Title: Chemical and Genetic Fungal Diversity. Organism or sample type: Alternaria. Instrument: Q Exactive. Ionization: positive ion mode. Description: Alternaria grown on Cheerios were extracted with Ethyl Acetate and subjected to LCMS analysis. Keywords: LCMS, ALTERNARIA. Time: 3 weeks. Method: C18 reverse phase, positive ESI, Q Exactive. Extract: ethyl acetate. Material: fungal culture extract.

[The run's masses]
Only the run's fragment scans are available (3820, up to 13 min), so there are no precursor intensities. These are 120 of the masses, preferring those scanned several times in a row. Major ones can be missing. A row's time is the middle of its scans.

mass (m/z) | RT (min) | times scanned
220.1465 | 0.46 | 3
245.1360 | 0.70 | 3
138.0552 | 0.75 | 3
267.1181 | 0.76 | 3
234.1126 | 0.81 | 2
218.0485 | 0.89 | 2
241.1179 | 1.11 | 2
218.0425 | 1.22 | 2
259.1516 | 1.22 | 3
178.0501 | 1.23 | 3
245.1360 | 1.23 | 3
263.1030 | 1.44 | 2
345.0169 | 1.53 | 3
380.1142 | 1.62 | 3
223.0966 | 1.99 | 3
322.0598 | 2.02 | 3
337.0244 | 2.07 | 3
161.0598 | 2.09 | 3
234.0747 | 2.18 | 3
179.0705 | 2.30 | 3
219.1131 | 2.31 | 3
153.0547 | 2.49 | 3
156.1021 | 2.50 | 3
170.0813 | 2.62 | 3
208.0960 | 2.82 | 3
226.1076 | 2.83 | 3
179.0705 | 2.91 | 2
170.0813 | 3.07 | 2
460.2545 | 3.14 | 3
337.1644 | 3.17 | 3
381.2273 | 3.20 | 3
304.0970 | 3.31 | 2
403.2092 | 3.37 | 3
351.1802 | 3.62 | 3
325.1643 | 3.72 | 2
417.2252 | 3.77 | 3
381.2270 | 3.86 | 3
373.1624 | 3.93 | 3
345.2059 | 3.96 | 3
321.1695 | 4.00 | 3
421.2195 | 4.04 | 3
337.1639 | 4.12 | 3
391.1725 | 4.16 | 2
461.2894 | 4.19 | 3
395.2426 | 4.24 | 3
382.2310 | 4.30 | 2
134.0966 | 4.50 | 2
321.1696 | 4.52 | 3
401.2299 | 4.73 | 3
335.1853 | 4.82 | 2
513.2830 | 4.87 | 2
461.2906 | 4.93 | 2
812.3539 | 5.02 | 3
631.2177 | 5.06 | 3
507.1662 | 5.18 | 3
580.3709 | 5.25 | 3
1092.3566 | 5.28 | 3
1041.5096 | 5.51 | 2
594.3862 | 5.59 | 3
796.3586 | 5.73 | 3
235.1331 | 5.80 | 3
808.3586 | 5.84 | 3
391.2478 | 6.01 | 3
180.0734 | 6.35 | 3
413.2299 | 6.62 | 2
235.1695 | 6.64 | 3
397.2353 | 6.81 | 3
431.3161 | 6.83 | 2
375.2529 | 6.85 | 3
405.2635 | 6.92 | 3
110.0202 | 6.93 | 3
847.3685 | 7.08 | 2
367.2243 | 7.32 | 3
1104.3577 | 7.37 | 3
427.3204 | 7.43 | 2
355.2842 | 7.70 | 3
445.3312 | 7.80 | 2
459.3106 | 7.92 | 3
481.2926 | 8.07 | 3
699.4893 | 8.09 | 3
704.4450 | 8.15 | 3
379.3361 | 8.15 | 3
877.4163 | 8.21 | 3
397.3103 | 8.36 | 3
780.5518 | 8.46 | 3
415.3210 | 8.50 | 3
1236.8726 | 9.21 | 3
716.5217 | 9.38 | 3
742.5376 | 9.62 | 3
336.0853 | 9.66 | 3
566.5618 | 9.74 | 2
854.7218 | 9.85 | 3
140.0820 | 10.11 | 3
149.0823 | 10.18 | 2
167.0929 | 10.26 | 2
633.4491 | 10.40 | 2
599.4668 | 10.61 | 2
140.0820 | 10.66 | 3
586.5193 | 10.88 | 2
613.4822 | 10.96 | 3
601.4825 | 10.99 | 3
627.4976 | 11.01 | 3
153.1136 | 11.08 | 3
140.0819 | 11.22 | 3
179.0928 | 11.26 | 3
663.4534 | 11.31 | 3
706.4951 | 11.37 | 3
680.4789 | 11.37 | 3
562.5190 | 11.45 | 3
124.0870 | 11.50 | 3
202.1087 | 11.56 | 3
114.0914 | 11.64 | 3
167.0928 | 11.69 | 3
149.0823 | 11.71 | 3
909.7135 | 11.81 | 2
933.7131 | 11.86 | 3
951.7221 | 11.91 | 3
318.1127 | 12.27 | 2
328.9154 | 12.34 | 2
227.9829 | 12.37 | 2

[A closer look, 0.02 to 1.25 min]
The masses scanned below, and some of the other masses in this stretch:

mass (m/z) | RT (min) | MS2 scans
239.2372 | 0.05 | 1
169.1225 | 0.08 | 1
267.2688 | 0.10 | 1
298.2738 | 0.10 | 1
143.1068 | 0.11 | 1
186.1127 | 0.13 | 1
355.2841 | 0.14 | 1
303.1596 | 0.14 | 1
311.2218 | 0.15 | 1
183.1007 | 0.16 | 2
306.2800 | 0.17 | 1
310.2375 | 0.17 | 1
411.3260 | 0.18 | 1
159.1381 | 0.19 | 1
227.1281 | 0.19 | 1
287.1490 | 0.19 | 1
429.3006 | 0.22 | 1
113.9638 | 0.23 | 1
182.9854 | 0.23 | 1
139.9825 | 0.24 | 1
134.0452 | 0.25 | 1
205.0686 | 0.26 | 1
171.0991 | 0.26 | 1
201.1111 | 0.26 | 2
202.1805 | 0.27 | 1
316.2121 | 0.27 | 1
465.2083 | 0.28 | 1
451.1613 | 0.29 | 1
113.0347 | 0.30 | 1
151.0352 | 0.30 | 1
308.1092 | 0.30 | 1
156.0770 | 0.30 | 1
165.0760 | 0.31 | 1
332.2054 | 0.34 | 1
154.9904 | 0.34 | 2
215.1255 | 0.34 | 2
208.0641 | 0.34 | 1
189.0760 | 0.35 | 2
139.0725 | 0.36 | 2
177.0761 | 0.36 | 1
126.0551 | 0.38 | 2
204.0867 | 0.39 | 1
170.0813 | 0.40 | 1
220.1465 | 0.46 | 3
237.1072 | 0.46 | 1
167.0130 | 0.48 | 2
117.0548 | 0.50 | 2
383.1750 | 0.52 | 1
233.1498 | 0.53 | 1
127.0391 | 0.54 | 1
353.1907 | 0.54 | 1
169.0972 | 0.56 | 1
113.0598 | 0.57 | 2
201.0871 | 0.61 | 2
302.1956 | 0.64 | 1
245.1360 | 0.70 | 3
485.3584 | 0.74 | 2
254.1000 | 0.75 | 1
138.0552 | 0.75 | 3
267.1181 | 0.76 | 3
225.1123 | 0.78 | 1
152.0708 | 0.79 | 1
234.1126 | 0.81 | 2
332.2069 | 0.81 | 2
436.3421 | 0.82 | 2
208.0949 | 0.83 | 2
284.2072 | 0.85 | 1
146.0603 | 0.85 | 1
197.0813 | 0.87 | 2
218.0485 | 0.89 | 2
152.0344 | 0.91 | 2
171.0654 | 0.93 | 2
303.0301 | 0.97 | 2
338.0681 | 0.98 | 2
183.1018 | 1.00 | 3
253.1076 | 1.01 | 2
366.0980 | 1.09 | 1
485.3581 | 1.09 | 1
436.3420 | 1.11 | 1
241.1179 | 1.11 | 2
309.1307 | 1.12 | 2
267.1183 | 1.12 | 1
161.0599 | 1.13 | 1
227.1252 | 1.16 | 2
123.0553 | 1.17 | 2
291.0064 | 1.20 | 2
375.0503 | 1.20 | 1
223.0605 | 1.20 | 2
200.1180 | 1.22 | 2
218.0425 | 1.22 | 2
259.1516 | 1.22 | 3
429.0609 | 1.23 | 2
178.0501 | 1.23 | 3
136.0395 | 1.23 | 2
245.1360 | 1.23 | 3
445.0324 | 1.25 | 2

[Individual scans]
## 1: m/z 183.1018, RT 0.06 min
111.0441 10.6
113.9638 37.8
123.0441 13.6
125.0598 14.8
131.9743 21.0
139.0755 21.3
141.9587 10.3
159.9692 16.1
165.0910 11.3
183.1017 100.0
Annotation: Likely formula C10H14O3 ([M+H]+, ion C10H15O3+). Estimated probability 0.79.
Annotated peaks: 111.0441 C6H7O2+ (C4H8O lost) | 123.0441 C7H7O2+ (C3H8O lost) | 125.0598 C7H9O2+ (C3H6O lost) | 139.0755 C8H11O2+ (C2H4O lost) | 165.0910 C10H13O2+ (H2O lost) | 183.1017 C10H15O3+ precursor
Candidates for C10H14O3 [M+H]+, with the chance of each: Ramulosin, CC1CC2CCCC(O)=C2C(=O)O1, p=10% | something else, p=90%

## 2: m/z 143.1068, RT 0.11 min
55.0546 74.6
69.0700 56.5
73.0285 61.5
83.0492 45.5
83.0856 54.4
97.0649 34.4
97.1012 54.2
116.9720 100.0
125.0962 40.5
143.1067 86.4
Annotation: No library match. No formula scored well. Precursor loses H2O to 125.0962, CH2O2 to 97.1012, C2H6O to 97.0649, C2H4O2 to 83.0856. Fragments with one fitting formula: 125.0962 C8H13O+, 97.1012 C7H13+, 97.0649 C6H9O+, 83.0856 C6H11+, 83.0492 C5H7O+, 73.0285 C3H5O2+, 69.0700 C5H9+, 55.0546 C4H7+.

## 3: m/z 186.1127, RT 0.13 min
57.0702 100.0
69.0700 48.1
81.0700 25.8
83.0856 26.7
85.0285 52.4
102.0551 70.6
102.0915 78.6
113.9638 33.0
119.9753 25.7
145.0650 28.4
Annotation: Likely formula C9H15NO3 ([M+H]+, ion C9H16NO3+). Estimated probability 0.87.
Annotated peaks: 57.0702 C4H9+ | 69.0700 C5H9+ | 81.0700 C6H9+ | 83.0856 C6H11+ | 85.0285 C4H5O2+ | 102.0551 C4H8NO2+ (C5H8O lost) | 102.0915 C5H12NO+ (C4H4O2 lost)
Candidates for C9H15NO3 [M+H]+, with the chance of each: 2-methyl-N-(3-oxobutanoyl)butanamide, CCC(C)C(=O)NC(=O)CC(C)=O, p=4% | N-(3-oxobutanoyl)pentanamide, CCCCC(=O)NC(=O)CC(C)=O, p=3% | CC(=O)CC(=O)NC(=O)CC(C)C (in silico), p=3% | something else, p=90%

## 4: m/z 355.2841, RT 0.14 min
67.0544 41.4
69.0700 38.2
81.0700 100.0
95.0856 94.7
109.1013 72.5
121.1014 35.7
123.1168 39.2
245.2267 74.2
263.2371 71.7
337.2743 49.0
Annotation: Likely formula C21H38O4 ([M+H]+, ion C21H39O4+). Estimated probability 0.97.
Annotated peaks: 67.0544 C5H7+ | 69.0700 C5H9+ | 81.0700 C6H9+ | 95.0856 C7H11+ | 109.1013 C8H13+ | 121.1014 C9H13+ | 123.1168 C9H15+ | 245.2267 C18H29+ | 263.2371 C18H31O+ (C3H8O3 lost) | 337.2743 C21H37O3+ (H2O lost)

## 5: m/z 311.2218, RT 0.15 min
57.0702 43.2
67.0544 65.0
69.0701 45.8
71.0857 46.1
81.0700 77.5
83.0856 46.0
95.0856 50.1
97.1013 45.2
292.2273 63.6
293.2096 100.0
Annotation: Composition C18H31O4+; not identified further. Estimated probability 1.00.
Annotated peaks: 57.0702 C4H9+ | 67.0544 C5H7+ | 69.0701 C5H9+ | 71.0857 C5H11+ | 81.0700 C6H9+ | 83.0856 C6H11+ | 95.0856 C7H11+ | 97.1013 C7H13+

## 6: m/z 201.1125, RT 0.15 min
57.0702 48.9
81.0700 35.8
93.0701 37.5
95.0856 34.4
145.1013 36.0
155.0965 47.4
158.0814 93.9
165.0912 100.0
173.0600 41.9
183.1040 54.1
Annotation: Likely formula C10H16O4 ([M+H]+, ion C10H17O4+). Estimated probability 0.86.
Annotated peaks: 57.0702 C4H9+ | 81.0700 C6H9+ | 93.0701 C7H9+ | 95.0856 C7H11+ | 165.0912 C10H13O2+ (2 H2O lost)

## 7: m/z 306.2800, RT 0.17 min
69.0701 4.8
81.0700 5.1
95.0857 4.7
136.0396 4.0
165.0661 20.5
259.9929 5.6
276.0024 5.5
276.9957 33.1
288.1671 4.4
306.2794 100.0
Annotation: Ion formula probably C20H36NO+.

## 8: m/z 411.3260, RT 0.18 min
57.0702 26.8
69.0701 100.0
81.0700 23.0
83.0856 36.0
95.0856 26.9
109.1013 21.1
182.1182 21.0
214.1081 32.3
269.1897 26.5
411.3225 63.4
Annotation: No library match. No formula scored well. Fragments with one fitting formula: 109.1013 C8H13+, 95.0856 C7H11+, 83.0856 C6H11+, 81.0700 C6H9+, 69.0701 C5H9+, 57.0702 C4H9+.

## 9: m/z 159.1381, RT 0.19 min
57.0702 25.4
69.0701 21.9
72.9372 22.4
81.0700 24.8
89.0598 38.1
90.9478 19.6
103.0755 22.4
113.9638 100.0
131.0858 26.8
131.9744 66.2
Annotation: Likely formula C9H18O2 ([M+H]+, ion C9H19O2+).

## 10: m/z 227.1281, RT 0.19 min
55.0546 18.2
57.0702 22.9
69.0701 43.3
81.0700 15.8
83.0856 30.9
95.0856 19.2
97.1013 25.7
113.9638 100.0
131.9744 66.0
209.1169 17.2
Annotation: Likely formula C12H18O4 ([M+H]+, ion C12H19O4+). Estimated probability 0.77.
Annotated peaks: 55.0546 C4H7+ | 57.0702 C4H9+ | 69.0701 C5H9+ | 81.0700 C6H9+ | 83.0856 C6H11+ | 95.0856 C7H11+ | 97.1013 C7H13+ | 209.1169 C12H17O3+ (H2O lost)

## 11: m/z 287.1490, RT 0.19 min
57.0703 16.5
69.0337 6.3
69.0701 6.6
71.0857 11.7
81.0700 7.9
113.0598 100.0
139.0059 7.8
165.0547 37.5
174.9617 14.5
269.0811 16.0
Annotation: [M+H]+ of C14H22O6; best candidate, uncertain: C=C(C)C(=O)OCCOCCOCCOC(=O)C(=C)C. Estimated probability 0.56.
Annotated peaks: 57.0703 C4H9+ | 69.0337 C4H5O+ | 69.0701 C5H9+ | 71.0857 C5H11+ | 81.0700 C6H9+ | 113.0598 C6H9O2+
Candidates for C14H22O6 [M+H]+, with the chance of each: C=C(C)C(=O)OCCOCCOCCOC(=O)C(=C)C, p=56% | something else, p=44%

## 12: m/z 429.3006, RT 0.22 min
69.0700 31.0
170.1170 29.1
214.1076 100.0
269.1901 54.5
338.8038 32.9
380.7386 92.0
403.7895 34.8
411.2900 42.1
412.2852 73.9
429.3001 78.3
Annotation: Composition C27H41O4+; not identified further. This scan alone may not settle the call. Much of the strong signal is not assigned to this ion.

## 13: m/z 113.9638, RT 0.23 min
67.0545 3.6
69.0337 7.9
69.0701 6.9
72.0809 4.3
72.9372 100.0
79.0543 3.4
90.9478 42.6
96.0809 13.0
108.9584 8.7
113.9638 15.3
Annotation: Reads as iron adduct ion (FeC2H4NO+). This scan alone may not settle the call. Estimated probability 0.95.

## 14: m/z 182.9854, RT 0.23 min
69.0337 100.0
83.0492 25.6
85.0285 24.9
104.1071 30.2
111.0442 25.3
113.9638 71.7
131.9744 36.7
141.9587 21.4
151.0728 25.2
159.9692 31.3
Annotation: Reads as iron adduct ion (FeC5H7N2O2+). This scan alone may not settle the call. Estimated probability 0.92.

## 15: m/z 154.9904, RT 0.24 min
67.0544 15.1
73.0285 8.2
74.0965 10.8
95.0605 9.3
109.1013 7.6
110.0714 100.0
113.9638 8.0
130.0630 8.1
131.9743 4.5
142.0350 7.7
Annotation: Reads as inorganic or metal-containing ion. This scan alone may not settle the call. Estimated probability 0.78.

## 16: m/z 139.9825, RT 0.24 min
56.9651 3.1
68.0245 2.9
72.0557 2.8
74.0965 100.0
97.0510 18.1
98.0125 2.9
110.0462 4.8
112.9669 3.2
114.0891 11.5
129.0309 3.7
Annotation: Reads as inorganic or metal-containing ion. This scan alone may not settle the call. Estimated probability 0.78.

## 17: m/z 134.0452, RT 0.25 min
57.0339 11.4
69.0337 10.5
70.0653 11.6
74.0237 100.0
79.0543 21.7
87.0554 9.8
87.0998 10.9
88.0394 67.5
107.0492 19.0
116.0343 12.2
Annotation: Tentatively Aspartic acid, NC(CC(=O)O)C(=O)O or a related isomer (C4H7NO4, [M+H]+). Estimated probability 0.68. Likely class: Carboxylic acids and derivatives.
Annotated peaks: 57.0339 C3H5O+ (CH3NO3 lost) | 74.0237 C2H4NO2+ (C2H4O2 lost) | 88.0394 C3H6NO2+ (CH2O2 lost) | 116.0343 C4H6NO3+ (H2O lost)
Candidates for C4H7NO4 [M+H]+, with the chance of each: Aspartic acid, NC(CC(=O)O)C(=O)O, p=39% | 2-acetyloxy-2-aminoacetic acid, CC(=O)OC(N)C(=O)O, p=3% | something else, p=58%

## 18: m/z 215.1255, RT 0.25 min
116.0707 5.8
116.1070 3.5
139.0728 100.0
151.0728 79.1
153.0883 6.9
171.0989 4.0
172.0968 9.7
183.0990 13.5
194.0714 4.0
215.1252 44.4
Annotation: [M+H]+ of C7H14N6O2; best candidate, uncertain: 2-N,4-N-bis(methoxymethyl)-1,3,5-triazine-2,4,6-triamine, COCNc1nc(N)nc(NCOC)n1. Estimated probability 0.67. Likely class: Triazines.
Annotated peaks: 183.0990 C6H11N6O+ (CH4O lost) | 215.1252 C7H15N6O2+ precursor
Candidates for C7H14N6O2 [M+H]+, with the chance of each: 2-N,4-N-bis(methoxymethyl)-1,3,5-triazine-2,4,6-triamine, COCNc1nc(N)nc(NCOC)n1, p=67% | 2-N,2-N-bis(methoxymethyl)-1,3,5-triazine-2,4,6-triamine, COCN(COC)c1nc(N)nc(N)n1, p=10% | something else, p=23%

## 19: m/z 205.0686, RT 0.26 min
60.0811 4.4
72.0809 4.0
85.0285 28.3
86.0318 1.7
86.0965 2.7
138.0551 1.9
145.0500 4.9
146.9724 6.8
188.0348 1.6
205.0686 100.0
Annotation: Likely Mannitol, OCC(O)C(O)C(O)C(O)CO or a close isomer (C6H14O6, [M+Na]+). Estimated probability 0.88. Likely class: Organooxygen compounds.
Annotated peaks: 85.0285 C4H5O2+ | 145.0500 C6H9O4+ | 205.0686 C6H14NaO6+ precursor

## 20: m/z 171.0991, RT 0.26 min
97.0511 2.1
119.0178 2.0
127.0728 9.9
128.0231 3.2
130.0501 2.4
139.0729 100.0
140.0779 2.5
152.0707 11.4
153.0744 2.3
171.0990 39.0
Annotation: [M+H]+ of C5H10N6O, probably 2-N-(methoxymethyl)-1,3,5-triazine-2,4,6-triamine, COCNc1nc(N)nc(N)n1. Estimated probability 0.73. Likely class: Triazines.
Candidates for C5H10N6O [M+H]+, with the chance of each: 2-N-(methoxymethyl)-1,3,5-triazine-2,4,6-triamine, COCNc1nc(N)nc(N)n1, p=73% | something else, p=27%

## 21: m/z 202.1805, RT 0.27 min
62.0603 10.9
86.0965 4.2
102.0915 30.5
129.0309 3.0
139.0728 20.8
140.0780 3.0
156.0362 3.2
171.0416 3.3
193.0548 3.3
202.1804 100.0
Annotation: Tentatively 4-Hydroxy-1-(2-hydroxyethyl)-2,2,6,6-tetramethylpiperidine, CC1(C)CC(O)CC(C)(C)N1CCO or a related isomer (C11H23NO2, [M+H]+). This scan alone may not settle the call. Estimated probability 0.69.
Annotated peaks: 62.0603 C2H8NO+ | 86.0965 C5H12N+ | 102.0915 C5H12NO+ | 202.1804 C11H24NO2+ precursor
Candidates for C11H23NO2 [M+H]+, with the chance of each: 4-Hydroxy-1-(2-hydroxyethyl)-2,2,6,6-tetramethylpiperidine, CC1(C)CC(O)CC(C)(C)N1CCO, p=39% | something else, p=61%

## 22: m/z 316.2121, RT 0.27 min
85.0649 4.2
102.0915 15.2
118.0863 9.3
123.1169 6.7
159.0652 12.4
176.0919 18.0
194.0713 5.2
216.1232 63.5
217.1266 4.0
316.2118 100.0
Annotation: [M+H]+ of C16H29NO5; best candidate, uncertain: COC(=O)CCC(=O)OCCN1C(C)(C)CC(O)CC1(C)C. Estimated probability 0.64.
Annotated peaks: 85.0649 C5H9O+ | 102.0915 C5H12NO+ | 118.0863 C5H12NO2+ | 123.1169 C9H15+ | 159.0652 C7H11O4+ | 176.0919 C7H14NO4+ | 216.1232 C10H18NO4+ | 316.2118 C16H30NO5+ precursor
Candidates for C16H29NO5 [M+H]+, with the chance of each: COC(=O)CCC(=O)OCCN1C(C)(C)CC(O)CC1(C)C, p=64% | C=C(CC(=O)OC)OOCCN1C(C)(C)CC(O)CC1(C)C, p=6% | COC(=O)CCC(=O)OCCN1C(C)(C)CCC(O)C1(C)C, p=3% | something else, p=27%

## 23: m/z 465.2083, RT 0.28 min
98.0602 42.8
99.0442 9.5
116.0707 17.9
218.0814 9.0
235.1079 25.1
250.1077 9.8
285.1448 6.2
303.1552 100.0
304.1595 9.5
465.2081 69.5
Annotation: Tentatively COC1=C(NC(CCC(N)=O)COC2OC(CO)C(O)C(O)C2O)CC(O)(CO)CC1=O or a related isomer (C19H32N2O11, [M+H]+). Estimated probability 0.52.
Annotated peaks: 98.0602 C5H8NO+ | 99.0442 C5H7O2+ | 116.0707 C5H10NO2+ | 218.0814 C12H12NO3+ | 235.1079 C12H15N2O3+ | 250.1077 C13H16NO4+ | 285.1448 C13H21N2O5+ | 303.1552 C13H23N2O6+ | 465.2081 C19H33N2O11+ precursor
Candidates for C19H32N2O11 [M+H]+, with the chance of each: COC1=C(NC(CCC(N)=O)COC2OC(CO)C(O)C(O)C2O)CC(O)(CO)CC1=O, p=26% | COC1=C(NC(CCC(N)=O)COC2C(CO)OC(O)C(O)C2O)CC(O)(CO)CC1=O, p=13% | something else, p=61%

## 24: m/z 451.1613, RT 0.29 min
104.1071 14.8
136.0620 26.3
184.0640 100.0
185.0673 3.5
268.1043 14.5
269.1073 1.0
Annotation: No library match. No formula scored well. Fragments with one fitting formula: 136.0620 C5H6N5+, 104.1071 C5H14NO+. Often a marker: 136.0620 (protonated adenine); isomers are possible.

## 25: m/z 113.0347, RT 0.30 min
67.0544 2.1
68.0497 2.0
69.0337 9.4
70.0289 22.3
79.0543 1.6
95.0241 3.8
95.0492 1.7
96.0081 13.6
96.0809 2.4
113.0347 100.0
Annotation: [M+H]+ of C4H4N2O2, probably Uracil, O=c1cc[nH]c(=O)[nH]1. Estimated probability 0.78.
Annotated peaks: 70.0289 C3H4NO+ (HNCO lost) | 95.0241 C4H3N2O+ (H2O lost) | 96.0081 C4H2NO2+ (NH3 lost) | 113.0347 C4H5N2O2+ precursor
Candidates for C4H4N2O2 [M+H]+, with the chance of each: Uracil, O=c1cc[nH]c(=O)[nH]1, p=78% | something else, p=22%

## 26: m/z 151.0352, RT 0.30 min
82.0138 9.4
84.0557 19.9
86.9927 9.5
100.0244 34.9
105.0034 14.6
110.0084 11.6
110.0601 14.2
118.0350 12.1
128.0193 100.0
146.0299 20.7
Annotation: Reads as magnesium adduct ion (MgC5H7N2O2+). This scan alone may not settle the call. Estimated probability 0.77.

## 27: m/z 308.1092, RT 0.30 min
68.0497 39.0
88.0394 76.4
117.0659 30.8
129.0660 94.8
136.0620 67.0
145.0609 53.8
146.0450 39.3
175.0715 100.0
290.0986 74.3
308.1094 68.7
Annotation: [M+H]+ of C10H17N3O8; best candidate, uncertain: Aspergillomarasmine A, NC(CNC(CNC(CC(=O)O)C(=O)O)C(=O)O)C(=O)O. Estimated probability 0.59. Likely class: Carboxylic acids and derivatives.
Annotated peaks: 68.0497 C4H6N+ | 88.0394 C3H6NO2+ | 117.0659 C4H9N2O2+ | 129.0660 C5H9N2O2+ | 145.0609 C5H9N2O3+ | 146.0450 C5H8NO4+ | 175.0715 C6H11N2O4+ | 290.0986 C10H16N3O7+ (H2O lost) | 308.1094 C10H18N3O8+ precursor
Candidates for C10H17N3O8 [M+H]+, with the chance of each: Aspergillomarasmine A, NC(CNC(CNC(CC(=O)O)C(=O)O)C(=O)O)C(=O)O, p=59% | something else, p=41%

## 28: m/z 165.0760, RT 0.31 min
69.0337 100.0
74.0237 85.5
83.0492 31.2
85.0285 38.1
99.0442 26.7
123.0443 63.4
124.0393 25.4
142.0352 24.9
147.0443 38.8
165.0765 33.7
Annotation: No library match. No formula scored well. Fragments with one fitting formula: 99.0442 C5H7O2+.

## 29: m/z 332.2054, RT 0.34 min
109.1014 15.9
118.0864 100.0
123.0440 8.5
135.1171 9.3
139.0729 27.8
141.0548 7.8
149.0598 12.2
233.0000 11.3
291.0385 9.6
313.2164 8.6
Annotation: Ion formula probably C16H30NO6+. This scan alone may not settle the call. Estimated probability 0.75.
Annotated peaks: 109.1014 C8H13+ | 123.0440 C7H7O2+ | 135.1171 C10H15+ | 141.0548 C7H9O3+ | 149.0598 C9H9O2+

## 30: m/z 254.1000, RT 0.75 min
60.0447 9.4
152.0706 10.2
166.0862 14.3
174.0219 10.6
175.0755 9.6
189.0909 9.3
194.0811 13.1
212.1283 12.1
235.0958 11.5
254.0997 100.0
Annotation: Ion formula probably C10H17NNaO5+. This ion alone may not settle the call. Estimated probability 0.84.
Annotated peaks: 60.0447 C2H6NO+ | 152.0706 C8H10NO2+ | 166.0862 C9H12NO2+ | 194.0811 C10H12NO3+ | 254.0997 C10H17NNaO5+ precursor

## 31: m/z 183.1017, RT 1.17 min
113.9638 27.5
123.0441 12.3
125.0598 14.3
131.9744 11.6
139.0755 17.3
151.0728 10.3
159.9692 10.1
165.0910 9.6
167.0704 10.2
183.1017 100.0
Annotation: Likely formula C10H14O3 ([M+H]+, ion C10H15O3+). Estimated probability 0.80.
Annotated peaks: 123.0441 C7H7O2+ (C3H8O lost) | 125.0598 C7H9O2+ (C3H6O lost) | 139.0755 C8H11O2+ (C2H4O lost) | 165.0910 C10H13O2+ (H2O lost) | 167.0704 C9H11O3+ (CH4 lost) | 183.1017 C10H15O3+ precursor
Candidates for C10H14O3 [M+H]+, with the chance of each: Ramulosin, CC1CC2CCCC(O)=C2C(=O)O1, p=10% | something else, p=90%

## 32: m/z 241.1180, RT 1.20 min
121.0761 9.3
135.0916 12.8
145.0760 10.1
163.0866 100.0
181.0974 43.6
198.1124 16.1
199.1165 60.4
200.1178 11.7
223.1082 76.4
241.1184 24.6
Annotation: Likely formula C11H16N2O4 ([M+H]+, ion C11H17N2O4+). Estimated probability 0.97.
Annotated peaks: 121.0761 C7H9N2+ | 135.0916 C8H11N2+ | 145.0760 C9H9N2+ | 163.0866 C9H11N2O+ (C2H6O3 lost) | 181.0974 C9H13N2O2+ (C2H4O2 lost) | 198.1124 C10H16NO3+ (HNCO lost) | 223.1082 C11H15N2O3+ (H2O lost) | 241.1184 C11H17N2O4+ precursor

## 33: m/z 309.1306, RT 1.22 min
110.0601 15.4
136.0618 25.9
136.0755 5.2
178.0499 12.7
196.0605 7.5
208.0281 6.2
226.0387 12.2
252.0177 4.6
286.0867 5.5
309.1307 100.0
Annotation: Ion formula probably C14H22NaO6+. This scan alone may not settle the call.

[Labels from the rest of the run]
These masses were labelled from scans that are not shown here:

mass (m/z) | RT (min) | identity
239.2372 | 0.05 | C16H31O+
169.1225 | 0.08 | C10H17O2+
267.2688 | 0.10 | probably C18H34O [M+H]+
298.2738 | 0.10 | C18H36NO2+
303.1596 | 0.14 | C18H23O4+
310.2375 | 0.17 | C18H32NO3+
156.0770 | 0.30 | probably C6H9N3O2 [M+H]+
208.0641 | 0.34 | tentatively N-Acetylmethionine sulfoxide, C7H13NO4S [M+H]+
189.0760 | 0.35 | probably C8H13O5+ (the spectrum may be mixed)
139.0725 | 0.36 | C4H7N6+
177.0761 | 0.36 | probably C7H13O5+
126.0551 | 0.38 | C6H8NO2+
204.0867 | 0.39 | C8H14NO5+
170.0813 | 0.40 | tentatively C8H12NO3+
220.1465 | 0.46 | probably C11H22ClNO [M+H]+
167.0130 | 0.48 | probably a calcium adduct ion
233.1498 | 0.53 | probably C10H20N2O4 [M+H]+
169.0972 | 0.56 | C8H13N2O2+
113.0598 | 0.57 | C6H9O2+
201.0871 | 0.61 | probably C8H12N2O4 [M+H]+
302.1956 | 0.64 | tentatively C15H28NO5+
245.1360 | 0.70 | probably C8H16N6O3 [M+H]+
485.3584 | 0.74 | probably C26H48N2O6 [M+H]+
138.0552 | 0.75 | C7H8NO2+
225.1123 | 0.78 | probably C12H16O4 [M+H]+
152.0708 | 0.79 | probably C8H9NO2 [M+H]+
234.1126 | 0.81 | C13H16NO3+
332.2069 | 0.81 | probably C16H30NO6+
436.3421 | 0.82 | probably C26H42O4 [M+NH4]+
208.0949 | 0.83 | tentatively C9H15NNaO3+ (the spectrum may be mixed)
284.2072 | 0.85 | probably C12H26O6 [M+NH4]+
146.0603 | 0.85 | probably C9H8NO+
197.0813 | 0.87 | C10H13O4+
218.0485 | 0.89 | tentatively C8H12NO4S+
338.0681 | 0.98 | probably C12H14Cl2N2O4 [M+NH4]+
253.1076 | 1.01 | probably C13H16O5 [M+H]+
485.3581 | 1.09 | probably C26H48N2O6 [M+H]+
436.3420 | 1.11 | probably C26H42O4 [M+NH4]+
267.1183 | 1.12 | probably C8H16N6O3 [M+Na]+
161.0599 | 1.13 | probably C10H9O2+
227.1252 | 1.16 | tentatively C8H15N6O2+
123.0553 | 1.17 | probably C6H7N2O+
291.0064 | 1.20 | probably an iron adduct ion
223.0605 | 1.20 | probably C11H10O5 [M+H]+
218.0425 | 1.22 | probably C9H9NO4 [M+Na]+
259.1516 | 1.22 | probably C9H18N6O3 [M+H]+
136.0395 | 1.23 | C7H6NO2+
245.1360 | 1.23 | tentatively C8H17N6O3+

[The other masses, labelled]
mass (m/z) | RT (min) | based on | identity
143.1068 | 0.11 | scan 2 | not assigned
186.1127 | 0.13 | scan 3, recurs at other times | probably C9H15NO3 [M+H]+ (perhaps background, or a peak's tail)
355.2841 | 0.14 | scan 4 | probably C21H38O4 [M+H]+
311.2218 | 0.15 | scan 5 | C18H31O4+
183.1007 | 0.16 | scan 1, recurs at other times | probably C10H14O3 [M+H]+ (perhaps background, or a peak's tail)
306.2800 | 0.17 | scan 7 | tentatively C20H36NO+
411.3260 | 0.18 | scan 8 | not assigned
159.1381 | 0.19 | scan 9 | probably C9H18O2 [M+H]+
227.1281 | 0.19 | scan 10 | probably C12H18O4 [M+H]+
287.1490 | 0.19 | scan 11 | tentatively C=C(C)C(=O)OCCOCCOCCOC(=O)C(=C)C, C14H22O6 [M+H]+, usually a lab contaminant
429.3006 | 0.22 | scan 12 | probably C27H41O4+ (the spectrum may be mixed)
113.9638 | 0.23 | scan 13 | probably an iron adduct ion
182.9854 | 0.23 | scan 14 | probably an iron adduct ion
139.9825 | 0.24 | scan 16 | probably an inorganic or metal-containing ion
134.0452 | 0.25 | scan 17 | tentatively Aspartic acid or an isomer, C4H7NO4 [M+H]+
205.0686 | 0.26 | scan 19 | likely Mannitol or an isomer, C6H14O6 [M+Na]+
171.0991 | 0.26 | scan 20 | likely 2-N-(methoxymethyl)-1,3,5-triazine-2,4,6-triamine, C5H10N6O [M+H]+
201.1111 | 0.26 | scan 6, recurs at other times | probably C10H16O4 [M+H]+ (perhaps background, or a peak's tail)
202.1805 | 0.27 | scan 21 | tentatively 4-Hydroxy-1-(2-hydroxyethyl)-2,2,6,6-tetramethylpiperidine or an isomer, C11H23NO2 [M+H]+, usually a lab contaminant
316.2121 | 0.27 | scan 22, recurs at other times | tentatively COC(=O)CCC(=O)OCCN1C(C)(C)CC(O)CC1(C)C, C16H29NO5 [M+H]+, usually a lab contaminant (perhaps background, or a peak's tail)
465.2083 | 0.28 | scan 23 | tentatively COC1=C(NC(CCC(N)=O)COC2OC(CO)C(O)C(O)C2O)CC(O)(CO)CC1=O or an isomer, C19H32N2O11 [M+H]+
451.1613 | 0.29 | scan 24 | not assigned
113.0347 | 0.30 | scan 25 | likely Uracil, C4H4N2O2 [M+H]+
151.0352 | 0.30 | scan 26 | probably a magnesium adduct ion
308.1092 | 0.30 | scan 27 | tentatively Aspergillomarasmine A, C10H17N3O8 [M+H]+
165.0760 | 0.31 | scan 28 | not assigned
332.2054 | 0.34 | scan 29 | tentatively C16H30NO6+
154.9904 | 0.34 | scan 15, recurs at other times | probably an inorganic or metal-containing ion (perhaps background, or a peak's tail)
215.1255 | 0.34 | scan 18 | tentatively 2-N,4-N-bis(methoxymethyl)-1,3,5-triazine-2,4,6-triamine, C7H14N6O2 [M+H]+, usually a lab contaminant
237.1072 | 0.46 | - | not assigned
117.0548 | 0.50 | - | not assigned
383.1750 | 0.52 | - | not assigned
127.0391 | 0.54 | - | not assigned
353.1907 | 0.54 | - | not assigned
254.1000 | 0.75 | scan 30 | tentatively C10H17NNaO5+
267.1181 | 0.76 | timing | probably [M+Na]+ of the molecule that gives 245.1360 (C8H16N6O3)
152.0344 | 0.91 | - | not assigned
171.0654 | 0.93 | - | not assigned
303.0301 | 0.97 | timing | probably [M+H-H2O]+ of the molecule that gives 338.0681 (C12H14Cl2N2O4)
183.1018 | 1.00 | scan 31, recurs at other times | probably C10H14O3 [M+H]+ (perhaps background, or a peak's tail)
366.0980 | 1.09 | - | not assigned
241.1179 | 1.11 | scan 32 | probably C11H16N2O4 [M+H]+
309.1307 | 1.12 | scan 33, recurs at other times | tentatively C14H22NaO6+ (perhaps background, or a peak's tail)
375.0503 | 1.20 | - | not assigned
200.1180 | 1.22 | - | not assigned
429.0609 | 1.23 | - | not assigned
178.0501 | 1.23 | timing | probably [M+H-H2O]+ of the molecule that gives 218.0425 (C9H9NO4)
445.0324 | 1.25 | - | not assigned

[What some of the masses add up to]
- At 0.70 min, 2 masses probably come from one molecule, C8H16N6O3: 245.1360 [M+H]+ and 267.1181 [M+Na]+.
- At 0.98 min, 2 masses probably come from one molecule, C12H14Cl2N2O4: 338.0681 [M+NH4]+ and 303.0301 [M+H-H2O]+.
- At 1.22 min, 2 masses probably come from one molecule, C9H9NO4: 218.0425 [M+Na]+ and 178.0501 [M+H-H2O]+.